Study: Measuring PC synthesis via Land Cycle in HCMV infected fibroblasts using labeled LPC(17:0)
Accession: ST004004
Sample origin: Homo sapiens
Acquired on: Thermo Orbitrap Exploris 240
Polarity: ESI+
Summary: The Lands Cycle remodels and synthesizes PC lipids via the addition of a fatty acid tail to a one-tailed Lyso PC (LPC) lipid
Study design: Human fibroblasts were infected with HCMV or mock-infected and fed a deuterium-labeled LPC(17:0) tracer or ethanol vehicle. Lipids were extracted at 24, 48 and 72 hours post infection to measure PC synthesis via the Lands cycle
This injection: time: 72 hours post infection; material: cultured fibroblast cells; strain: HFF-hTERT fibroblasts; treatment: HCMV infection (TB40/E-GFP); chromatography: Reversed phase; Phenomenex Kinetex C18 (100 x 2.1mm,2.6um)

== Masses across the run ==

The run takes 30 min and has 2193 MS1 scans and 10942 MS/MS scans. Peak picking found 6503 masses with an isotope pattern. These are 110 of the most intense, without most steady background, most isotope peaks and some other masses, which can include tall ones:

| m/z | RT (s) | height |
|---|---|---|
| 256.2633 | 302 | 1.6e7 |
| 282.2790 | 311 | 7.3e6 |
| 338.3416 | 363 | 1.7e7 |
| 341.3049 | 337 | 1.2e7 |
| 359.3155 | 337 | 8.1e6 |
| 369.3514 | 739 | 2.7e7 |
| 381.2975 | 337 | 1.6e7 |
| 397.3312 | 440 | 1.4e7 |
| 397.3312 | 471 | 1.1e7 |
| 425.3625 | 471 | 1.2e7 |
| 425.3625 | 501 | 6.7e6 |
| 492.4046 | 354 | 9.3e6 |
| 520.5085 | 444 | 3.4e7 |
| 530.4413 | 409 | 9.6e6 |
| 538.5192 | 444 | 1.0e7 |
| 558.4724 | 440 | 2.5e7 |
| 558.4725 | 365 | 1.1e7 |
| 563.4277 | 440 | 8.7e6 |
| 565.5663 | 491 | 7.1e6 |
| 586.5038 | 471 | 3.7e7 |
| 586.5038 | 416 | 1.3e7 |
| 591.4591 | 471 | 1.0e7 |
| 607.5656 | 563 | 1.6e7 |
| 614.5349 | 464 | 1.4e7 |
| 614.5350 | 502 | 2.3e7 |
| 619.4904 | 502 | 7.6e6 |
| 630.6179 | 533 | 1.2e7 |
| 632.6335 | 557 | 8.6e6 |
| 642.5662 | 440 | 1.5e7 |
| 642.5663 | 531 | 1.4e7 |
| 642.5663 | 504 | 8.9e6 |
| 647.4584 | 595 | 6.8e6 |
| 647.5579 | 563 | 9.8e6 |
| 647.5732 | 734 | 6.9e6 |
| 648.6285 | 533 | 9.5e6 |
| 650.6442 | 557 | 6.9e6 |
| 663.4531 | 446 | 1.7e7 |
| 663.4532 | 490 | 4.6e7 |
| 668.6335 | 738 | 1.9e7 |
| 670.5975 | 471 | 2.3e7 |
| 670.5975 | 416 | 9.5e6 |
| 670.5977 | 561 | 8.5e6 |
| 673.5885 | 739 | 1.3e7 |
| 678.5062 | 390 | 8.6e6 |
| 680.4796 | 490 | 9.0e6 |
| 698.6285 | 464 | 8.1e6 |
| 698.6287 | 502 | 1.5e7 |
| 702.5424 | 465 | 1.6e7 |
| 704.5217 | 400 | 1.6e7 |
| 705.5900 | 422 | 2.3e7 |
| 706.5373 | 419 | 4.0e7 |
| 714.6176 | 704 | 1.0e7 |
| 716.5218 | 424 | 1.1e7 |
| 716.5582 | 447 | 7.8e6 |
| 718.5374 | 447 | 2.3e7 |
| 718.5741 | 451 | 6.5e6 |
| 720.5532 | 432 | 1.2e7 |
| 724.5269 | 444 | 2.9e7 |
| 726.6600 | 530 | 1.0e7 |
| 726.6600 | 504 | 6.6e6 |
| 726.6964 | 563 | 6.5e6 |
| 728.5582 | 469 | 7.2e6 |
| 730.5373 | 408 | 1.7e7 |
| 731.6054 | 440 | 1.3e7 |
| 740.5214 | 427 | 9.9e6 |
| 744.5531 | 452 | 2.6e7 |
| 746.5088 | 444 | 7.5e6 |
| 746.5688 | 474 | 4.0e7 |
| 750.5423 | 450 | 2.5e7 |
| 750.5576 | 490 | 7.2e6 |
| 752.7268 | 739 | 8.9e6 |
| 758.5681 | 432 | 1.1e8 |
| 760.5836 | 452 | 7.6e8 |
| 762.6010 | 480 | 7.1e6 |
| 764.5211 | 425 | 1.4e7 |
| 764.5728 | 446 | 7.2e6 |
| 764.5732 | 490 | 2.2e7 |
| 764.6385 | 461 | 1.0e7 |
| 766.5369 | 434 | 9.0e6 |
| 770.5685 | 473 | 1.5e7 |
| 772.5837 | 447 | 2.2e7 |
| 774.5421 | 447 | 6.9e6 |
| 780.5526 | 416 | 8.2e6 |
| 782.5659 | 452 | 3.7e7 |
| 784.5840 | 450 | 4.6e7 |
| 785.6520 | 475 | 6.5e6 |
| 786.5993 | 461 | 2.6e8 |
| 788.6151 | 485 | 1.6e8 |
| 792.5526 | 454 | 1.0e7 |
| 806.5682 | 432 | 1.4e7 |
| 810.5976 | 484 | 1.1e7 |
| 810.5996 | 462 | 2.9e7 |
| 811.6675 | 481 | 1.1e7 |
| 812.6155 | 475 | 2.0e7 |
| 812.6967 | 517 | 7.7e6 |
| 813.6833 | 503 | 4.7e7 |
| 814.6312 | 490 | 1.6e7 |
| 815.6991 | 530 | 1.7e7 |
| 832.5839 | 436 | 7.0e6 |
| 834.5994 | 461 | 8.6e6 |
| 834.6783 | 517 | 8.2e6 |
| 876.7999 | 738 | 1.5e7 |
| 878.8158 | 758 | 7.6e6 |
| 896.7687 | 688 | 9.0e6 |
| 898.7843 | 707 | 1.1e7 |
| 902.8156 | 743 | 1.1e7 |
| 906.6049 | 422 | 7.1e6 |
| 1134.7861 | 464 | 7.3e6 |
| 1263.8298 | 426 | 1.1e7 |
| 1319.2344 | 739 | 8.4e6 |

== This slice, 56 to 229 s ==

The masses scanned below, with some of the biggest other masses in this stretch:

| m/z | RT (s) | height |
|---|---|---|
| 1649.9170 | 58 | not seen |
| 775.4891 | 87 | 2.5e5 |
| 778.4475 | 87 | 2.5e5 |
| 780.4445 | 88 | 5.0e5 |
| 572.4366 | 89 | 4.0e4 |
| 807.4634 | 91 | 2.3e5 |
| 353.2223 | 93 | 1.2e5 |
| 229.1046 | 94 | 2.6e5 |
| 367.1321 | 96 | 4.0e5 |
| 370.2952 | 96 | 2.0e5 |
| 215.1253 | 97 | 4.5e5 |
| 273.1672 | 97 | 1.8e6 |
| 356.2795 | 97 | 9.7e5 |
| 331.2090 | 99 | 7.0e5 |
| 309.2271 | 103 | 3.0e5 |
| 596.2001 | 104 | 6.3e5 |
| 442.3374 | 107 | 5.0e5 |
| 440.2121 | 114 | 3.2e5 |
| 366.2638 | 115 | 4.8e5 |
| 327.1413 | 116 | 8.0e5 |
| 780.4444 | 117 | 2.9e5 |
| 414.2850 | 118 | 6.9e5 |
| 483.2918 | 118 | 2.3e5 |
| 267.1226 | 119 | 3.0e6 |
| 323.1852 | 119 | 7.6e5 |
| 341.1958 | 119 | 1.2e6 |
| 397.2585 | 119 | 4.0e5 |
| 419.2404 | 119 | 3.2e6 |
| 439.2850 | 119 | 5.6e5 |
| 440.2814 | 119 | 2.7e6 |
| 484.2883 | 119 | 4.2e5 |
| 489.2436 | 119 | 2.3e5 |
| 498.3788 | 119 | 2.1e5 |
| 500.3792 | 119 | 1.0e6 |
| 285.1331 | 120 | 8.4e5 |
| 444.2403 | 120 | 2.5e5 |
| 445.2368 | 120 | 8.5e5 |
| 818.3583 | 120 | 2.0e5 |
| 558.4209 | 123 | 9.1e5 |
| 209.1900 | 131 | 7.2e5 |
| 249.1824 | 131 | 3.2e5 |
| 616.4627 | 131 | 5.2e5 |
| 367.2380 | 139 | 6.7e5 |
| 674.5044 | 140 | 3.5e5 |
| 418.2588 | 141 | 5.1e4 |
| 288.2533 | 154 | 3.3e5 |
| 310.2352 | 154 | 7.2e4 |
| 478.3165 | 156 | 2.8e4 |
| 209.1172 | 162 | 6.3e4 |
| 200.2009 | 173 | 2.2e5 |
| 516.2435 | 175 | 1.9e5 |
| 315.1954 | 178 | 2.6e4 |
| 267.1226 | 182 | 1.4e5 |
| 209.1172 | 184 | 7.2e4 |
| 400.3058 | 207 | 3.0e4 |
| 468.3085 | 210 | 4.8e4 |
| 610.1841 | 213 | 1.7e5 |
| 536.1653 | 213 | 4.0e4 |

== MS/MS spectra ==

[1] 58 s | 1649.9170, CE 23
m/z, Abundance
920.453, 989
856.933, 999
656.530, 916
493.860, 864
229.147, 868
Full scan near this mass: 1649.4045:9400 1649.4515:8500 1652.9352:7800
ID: Ion formula probably C86H137O30+. Some main peaks are unassigned, so the spectrum may be mixed.

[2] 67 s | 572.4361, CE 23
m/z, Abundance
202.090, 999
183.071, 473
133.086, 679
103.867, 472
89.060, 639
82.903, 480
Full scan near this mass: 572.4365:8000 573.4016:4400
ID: Ion formula probably C28H62NO10+. Some main peaks are unassigned, so the spectrum may be mixed.

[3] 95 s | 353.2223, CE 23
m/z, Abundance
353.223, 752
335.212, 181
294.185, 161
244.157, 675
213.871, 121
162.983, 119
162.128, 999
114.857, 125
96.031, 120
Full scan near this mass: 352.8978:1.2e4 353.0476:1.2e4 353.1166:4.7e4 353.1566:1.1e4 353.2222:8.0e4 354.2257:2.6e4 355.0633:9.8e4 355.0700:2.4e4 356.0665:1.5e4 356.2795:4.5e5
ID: Ion formula C22H29N2O2+; adduct and structure open. (p = 1.00). Class: Oxazinanes.
Peak formulas, by exact mass: 96.031 C4H4N2O+• | 162.128 C11H16N+ | 244.157 C15H20N2O+• | 294.185 C20H24NO+ loss of C2H5NO | 335.212 C22H27N2O+ loss of H2O | 353.223 precursor

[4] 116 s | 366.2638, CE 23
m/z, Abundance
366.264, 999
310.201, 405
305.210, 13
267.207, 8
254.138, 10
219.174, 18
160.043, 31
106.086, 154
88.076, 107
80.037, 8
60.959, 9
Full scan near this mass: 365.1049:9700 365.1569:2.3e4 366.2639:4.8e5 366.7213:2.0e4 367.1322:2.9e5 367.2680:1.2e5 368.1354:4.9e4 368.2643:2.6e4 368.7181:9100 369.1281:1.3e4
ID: Ion C21H36NO4+, likely [M+H]+ of C21H35NO4; structure open. (p = 0.99).
Peak formulas, by exact mass: 88.076 C4H10NO+ | 106.086 C4H12NO2+ | 219.174 C15H23O+ | 310.201 C17H28NO4+ loss of C4H8 | 366.264 precursor
Ranked candidates for C21H35NO4 [M+H]+: CC(C)(C)c1cc(CCC(=O)N(CCO)CCO)cc(C(C)(C)C)c1O: 0.46 | not listed: 0.54

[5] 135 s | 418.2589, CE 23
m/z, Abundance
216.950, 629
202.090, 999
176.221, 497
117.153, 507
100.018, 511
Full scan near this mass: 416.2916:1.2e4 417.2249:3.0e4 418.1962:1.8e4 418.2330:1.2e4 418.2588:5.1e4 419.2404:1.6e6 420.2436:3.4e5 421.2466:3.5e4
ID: Ion formula probably C24H36NO5+. Some main peaks are unassigned, so the spectrum may be mixed.

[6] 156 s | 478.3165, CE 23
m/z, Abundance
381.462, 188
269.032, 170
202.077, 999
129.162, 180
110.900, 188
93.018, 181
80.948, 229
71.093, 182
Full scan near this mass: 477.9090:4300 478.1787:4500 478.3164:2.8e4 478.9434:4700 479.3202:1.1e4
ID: Ranked ion formulas (unconfirmed): C27H44NO6+ 0.18.

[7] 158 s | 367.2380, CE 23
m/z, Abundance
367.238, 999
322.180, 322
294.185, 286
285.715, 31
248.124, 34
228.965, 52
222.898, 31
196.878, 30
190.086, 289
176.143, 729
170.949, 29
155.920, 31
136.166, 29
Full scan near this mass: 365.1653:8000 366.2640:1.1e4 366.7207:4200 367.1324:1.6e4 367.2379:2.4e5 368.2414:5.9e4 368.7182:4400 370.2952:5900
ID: 2-Benzyl-2-dimethylamino-1-(4-morpholinophenyl)-1-butanone, CCC(Cc1ccccc1)(C(=O)c1ccc(N2CCOCC2)cc1)N(C)C; C23H30N2O2, [M+H]+. No standard was run. (p = 0.92). Class: Oxazinanes.
Peak formulas, by exact mass: 176.143 C12H18N+ (piece *C(CC)(Cc1ccccc1)N(C)C) | 190.086 C11H12NO2+ (piece *C(=O)c1ccc(N2CCOCC2)cc1) | 294.185 C20H24NO+ loss of C3H7NO | 322.180 C21H24NO2+ loss of C2H7N | 367.238 precursor
Ranked candidates for C23H30N2O2 [M+H]+: 2-Benzyl-2-dimethylamino-1-(4-morpholinophenyl)-1-butanone, CCC(Cc1ccccc1)(C(=O)c1ccc(N2CCOCC2)cc1)N(C)C: 0.92 | not listed: 0.08

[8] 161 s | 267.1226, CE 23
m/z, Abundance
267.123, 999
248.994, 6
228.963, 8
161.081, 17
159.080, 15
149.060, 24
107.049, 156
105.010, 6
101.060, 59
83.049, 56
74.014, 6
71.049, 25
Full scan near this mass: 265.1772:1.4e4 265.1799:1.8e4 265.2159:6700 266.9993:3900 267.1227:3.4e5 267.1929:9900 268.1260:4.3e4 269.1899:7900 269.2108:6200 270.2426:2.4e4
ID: Ion formula C14H19O5+; adduct and structure open. (p = 0.99).
Peak formulas, by exact mass: 71.049 C4H7O+ | 83.049 C5H7O+ | 101.060 C5H9O2+ | 107.049 C7H7O+ | 149.060 C9H9O2+ | 159.080 C11H11O+ | 161.081 C7H13O4+ | 267.123 precursor

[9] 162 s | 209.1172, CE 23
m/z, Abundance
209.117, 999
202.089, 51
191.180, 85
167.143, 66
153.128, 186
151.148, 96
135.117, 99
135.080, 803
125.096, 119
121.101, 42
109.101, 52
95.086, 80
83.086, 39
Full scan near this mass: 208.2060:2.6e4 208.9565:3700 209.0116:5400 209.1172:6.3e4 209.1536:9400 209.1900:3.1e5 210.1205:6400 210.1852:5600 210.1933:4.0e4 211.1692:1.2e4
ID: Ion formula C12H17O3+; adduct and structure open. (p = 0.99).
Peak formulas, by exact mass: 83.086 C6H11+ | 95.086 C7H11+ | 109.101 C8H13+ | 121.101 C9H13+ loss of C3H4O3 | 125.096 C8H13O+ loss of C4H4O2 | 135.080 C9H11O+ loss of C3H6O2 | 135.117 C10H15+ loss of C2H2O3 | 153.128 C10H17O+ loss of C2O2 | 209.117 precursor

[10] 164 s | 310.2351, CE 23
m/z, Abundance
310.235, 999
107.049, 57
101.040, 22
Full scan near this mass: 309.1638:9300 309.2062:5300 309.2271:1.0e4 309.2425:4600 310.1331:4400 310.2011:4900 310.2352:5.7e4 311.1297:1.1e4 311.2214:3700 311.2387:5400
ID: [M+Na]+ of C16H33NO3: Lauryl diethanolamide, CCCCCCCCCCCC(=O)N(CCO)CCO, or an isomer much like it. (p = 0.92). Class: Fatty Acyls. Another ion of the same compound would help confirm this.
Peak formulas, by exact mass: 107.049 C7H7O+ | 310.235 precursor

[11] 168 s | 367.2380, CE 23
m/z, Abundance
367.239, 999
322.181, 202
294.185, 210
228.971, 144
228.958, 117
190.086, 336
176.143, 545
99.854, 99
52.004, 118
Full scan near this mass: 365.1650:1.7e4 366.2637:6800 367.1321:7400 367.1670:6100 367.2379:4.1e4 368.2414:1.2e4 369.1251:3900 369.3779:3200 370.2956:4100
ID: 2-Benzyl-2-dimethylamino-1-(4-morpholinophenyl)-1-butanone, CCC(Cc1ccccc1)(C(=O)c1ccc(N2CCOCC2)cc1)N(C)C; C23H30N2O2, [M+H]+. No standard was run. (p = 0.90). Class: Oxazinanes.
Peak formulas, by exact mass: 176.143 C12H18N+ (piece *C(CC)(Cc1ccccc1)N(C)C) | 190.086 C11H12NO2+ (piece *C(=O)c1ccc(N2CCOCC2)cc1) | 294.185 C20H24NO+ loss of C3H7NO | 322.181 C21H24NO2+ loss of C2H7N | 367.239 precursor
Ranked candidates for C23H30N2O2 [M+H]+: 2-Benzyl-2-dimethylamino-1-(4-morpholinophenyl)-1-butanone, CCC(Cc1ccccc1)(C(=O)c1ccc(N2CCOCC2)cc1)N(C)C: 0.90 | not listed: 0.10

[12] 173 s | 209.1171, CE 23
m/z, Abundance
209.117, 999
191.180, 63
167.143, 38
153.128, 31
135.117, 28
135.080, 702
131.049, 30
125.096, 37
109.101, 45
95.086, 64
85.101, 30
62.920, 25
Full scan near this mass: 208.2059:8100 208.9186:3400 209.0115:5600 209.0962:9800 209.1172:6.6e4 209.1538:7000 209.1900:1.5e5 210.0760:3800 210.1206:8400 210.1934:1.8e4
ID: Ion formula C12H17O3+; adduct and structure open. (p = 0.99).
Peak formulas, by exact mass: 85.101 C6H13+ | 95.086 C7H11+ | 109.101 C8H13+ | 125.096 C8H13O+ loss of C4H4O2 | 131.049 C9H7O+ | 135.080 C9H11O+ loss of C3H6O2 | 153.128 C10H17O+ loss of C2O2 | 209.117 precursor

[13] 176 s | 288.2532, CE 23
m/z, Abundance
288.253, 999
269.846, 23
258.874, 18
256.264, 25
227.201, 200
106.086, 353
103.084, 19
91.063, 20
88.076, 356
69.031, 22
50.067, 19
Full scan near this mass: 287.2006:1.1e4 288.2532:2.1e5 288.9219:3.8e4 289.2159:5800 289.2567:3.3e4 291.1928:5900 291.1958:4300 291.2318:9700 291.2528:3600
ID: Appears at about the same time as scan 10, and together they fit one molecule, C16H33NO3, as [M+Na]+ there and [M+H]+ here. [M+H]+ of C16H33NO3: Lauryl diethanolamide, CCCCCCCCCCCC(=O)N(CCO)CCO, or an isomer much like it. (p = 0.97). Class: Fatty Acyls.
Peak formulas, by exact mass: 88.076 C4H10NO+ | 106.086 C4H12NO2+ | 227.201 C14H27O2+ loss of C2H7NO | 288.253 precursor
Ranked candidates for C16H33NO3 [M+H]+: Lauryl diethanolamide, CCCCCCCCCCCC(=O)N(CCO)CCO: 0.16 | not listed: 0.84

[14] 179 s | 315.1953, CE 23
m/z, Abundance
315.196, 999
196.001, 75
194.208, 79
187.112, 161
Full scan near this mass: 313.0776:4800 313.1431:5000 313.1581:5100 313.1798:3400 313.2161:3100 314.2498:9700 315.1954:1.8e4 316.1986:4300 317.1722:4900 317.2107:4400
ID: Ion formula C20H27O3+; adduct and structure open. (p = 0.97).
Peak formulas, by exact mass: 187.112 C13H15O+ | 315.196 precursor
Ranked candidates for C20H26O3 [M+H]+: CC(C)c1ccc2c(c1)C(=O)CC1C(C)(C(=O)O)CCCC21C: 0.29 | CCC1(CC=C2CCCc3cc(OC)ccc32)C(=O)CCC1O: 0.04 | not listed: 0.67

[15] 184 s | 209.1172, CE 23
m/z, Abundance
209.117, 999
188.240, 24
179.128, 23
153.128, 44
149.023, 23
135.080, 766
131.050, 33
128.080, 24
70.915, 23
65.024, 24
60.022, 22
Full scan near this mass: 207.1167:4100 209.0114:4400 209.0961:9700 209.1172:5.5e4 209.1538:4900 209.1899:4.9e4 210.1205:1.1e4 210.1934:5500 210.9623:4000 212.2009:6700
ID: Ion formula C12H17O3+; adduct and structure open. (p = 0.97).
Peak formulas, by exact mass: 131.050 C9H7O+ | 135.080 C9H11O+ loss of C3H6O2 | 153.128 C10H17O+ loss of C2O2 | 209.117 precursor

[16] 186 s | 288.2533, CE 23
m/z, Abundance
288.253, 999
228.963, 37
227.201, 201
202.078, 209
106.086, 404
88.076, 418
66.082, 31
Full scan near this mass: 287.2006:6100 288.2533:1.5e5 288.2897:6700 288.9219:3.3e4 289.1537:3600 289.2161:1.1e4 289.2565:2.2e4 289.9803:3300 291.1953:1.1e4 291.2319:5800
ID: This mass peaks at the same time as that of scan 10, and together they fit one molecule, C16H33NO3, as [M+Na]+ there and [M+H]+ here. [M+H]+ of C16H33NO3: Lauryl diethanolamide, CCCCCCCCCCCC(=O)N(CCO)CCO, or an isomer much like it. (p = 0.96). Class: Fatty Acyls.
Peak formulas, by exact mass: 88.076 C4H10NO+ | 106.086 C4H12NO2+ | 227.201 C14H27O2+ loss of C2H7NO | 288.253 precursor
Ranked candidates for C16H33NO3 [M+H]+: Lauryl diethanolamide, CCCCCCCCCCCC(=O)N(CCO)CCO: 0.15 | not listed: 0.85

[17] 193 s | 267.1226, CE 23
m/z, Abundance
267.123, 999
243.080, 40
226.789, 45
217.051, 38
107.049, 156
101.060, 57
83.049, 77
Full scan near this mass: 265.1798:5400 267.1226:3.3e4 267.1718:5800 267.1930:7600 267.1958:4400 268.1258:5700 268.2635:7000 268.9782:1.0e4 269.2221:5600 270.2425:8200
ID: Ion formula C14H19O5+; adduct and structure open. (p = 0.98).
Peak formulas, by exact mass: 83.049 C5H7O+ | 101.060 C5H9O2+ | 107.049 C7H7O+ | 267.123 precursor
Ranked candidates for C14H18O5 [M+H]+: COC1CC(O)C2OC(c3ccccc3)OCC2O1: 0.20 | Methyl 4,6-O-benzylidene-3-deoxy-a-glucopyranoside, COC1OC2COC(c3ccccc3)OC2CC1O: 0.09 | not listed: 0.71

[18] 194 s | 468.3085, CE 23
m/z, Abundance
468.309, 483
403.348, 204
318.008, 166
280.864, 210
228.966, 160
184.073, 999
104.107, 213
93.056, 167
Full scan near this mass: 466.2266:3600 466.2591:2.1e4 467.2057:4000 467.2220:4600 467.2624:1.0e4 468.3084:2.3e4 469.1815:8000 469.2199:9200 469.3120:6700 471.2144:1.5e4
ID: Fragments are those of a lysophosphatidylcholine. Mass fits LPC 14:0, C22H46NO7P, as [M+H]+.
Peak formulas, by exact mass: 104.107 C5H14NO+ | 184.073 C5H15NO4P+ | 468.309 precursor

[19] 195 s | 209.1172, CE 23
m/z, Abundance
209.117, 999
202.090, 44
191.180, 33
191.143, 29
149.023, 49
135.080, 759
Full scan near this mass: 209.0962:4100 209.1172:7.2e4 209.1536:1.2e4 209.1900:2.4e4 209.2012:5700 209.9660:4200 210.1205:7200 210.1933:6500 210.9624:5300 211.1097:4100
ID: Ion formula C12H17O3+; adduct and structure open. (p = 0.97).
Peak formulas, by exact mass: 135.080 C9H11O+ loss of C3H6O2 | 209.117 precursor

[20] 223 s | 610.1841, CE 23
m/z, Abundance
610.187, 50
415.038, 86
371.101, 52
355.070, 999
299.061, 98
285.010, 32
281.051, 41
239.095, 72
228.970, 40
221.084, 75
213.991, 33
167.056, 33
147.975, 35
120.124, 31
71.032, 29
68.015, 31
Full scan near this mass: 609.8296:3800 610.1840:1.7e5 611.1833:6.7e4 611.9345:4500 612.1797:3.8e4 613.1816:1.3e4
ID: Reads as siloxane background ion. (p = 0.95)

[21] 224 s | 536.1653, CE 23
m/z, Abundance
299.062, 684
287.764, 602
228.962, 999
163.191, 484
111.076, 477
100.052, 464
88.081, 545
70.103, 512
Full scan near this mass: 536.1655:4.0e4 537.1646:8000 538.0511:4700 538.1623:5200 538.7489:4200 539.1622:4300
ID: Reads as siloxane background ion. This scan alone may not settle the call. (p = 0.93)

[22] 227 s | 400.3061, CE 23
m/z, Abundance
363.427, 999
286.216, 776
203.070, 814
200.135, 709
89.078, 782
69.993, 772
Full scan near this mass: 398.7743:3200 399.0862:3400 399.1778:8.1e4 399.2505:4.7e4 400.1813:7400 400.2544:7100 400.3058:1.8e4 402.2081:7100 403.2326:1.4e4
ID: Ion formula probably C22H42NO5+. This scan alone may not settle the call.

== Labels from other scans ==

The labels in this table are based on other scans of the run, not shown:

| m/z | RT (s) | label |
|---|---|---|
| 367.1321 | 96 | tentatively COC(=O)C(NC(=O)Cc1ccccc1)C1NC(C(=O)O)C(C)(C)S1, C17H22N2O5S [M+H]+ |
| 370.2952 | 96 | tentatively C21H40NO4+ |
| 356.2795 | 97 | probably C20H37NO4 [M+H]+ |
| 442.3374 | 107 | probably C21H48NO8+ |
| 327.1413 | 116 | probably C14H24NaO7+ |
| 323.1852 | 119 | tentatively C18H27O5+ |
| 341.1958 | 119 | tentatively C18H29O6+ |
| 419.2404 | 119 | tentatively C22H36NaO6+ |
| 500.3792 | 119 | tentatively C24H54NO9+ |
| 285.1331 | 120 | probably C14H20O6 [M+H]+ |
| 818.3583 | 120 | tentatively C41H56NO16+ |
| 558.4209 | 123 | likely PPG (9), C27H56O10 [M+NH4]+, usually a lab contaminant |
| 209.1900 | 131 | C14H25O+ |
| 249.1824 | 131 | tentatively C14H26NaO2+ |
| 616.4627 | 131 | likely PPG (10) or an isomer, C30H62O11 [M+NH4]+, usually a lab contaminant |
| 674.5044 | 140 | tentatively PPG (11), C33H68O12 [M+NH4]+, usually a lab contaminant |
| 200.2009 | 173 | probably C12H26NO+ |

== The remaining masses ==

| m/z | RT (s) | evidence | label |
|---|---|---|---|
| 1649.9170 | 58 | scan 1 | tentatively C86H137O30+ (the spectrum may be mixed) (not in the survey scan, so doubtful) |
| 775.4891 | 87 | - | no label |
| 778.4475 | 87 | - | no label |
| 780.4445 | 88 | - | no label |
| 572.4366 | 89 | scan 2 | tentatively C28H62NO10+ (the spectrum may be mixed) |
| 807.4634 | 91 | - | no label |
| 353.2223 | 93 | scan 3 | C22H29N2O2+ |
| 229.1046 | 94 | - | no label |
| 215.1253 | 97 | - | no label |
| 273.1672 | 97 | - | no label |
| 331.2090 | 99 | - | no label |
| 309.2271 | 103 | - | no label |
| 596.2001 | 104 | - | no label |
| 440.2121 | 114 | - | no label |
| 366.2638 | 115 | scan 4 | probably C21H35NO4 [M+H]+ |
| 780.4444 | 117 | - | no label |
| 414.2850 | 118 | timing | probably [M+NH4]+ of the molecule that gives 419.2404 (tentatively C22H36O6) |
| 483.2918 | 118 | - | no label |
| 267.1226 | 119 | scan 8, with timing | probably [M+H-H2O]+ of the molecule that gives 285.1331 (C14H20O6) |
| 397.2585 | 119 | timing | probably [M+H]+ of the molecule that gives 419.2404 (tentatively C22H36O6) |
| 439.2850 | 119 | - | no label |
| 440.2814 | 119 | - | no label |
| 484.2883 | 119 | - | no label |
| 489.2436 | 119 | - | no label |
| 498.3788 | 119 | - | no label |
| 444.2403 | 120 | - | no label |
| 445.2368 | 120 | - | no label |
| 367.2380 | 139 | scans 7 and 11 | 2-Benzyl-2-dimethylamino-1-(4-morpholinophenyl)-1-butanone, C23H30N2O2 [M+H]+, usually a lab contaminant |
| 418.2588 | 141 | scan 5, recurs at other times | tentatively C24H36NO5+ (the spectrum may be mixed) (perhaps background, or a peak's tail) |
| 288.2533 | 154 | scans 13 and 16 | Lauryl diethanolamide or an isomer, C16H33NO3 [M+H]+, usually a lab contaminant |
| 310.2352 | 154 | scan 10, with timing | probably [M+Na]+ of the molecule that gives 288.2533 (Lauryl diethanolamide or an isomer), usually a lab contaminant |
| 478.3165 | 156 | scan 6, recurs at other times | no label (perhaps background, or a peak's tail) |
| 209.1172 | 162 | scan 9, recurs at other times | C12H17O3+ (perhaps background, or a peak's tail) |
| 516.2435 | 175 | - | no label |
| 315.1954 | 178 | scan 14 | C20H27O3+ |
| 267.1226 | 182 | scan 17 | C14H19O5+ |
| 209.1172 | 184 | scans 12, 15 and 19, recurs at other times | C12H17O3+ (perhaps background, or a peak's tail) |
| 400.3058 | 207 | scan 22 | tentatively C22H42NO5+ |
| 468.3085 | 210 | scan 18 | LPC 14:0, C22H46NO7P [M+H]+ |
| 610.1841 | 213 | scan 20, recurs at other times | probably a siloxane background ion (perhaps background, or a peak's tail) |
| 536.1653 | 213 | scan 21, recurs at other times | probably a siloxane background ion (perhaps background, or a peak's tail) |

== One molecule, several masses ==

- At 119 s, 3 masses probably come from one molecule, C22H36O6: 419.2404 [M+Na]+, 397.2585 [M+H]+ and 414.2850 [M+NH4]+.
- At 120 s, 2 masses probably come from one molecule, C14H20O6: 285.1331 [M+H]+ and 267.1226 [M+H-H2O]+.
- At 154 s, 2 masses probably come from one molecule, Lauryl diethanolamide or an isomer (C16H33NO3), usually a lab contaminant: 288.2533 [M+H]+ and 310.2352 [M+Na]+.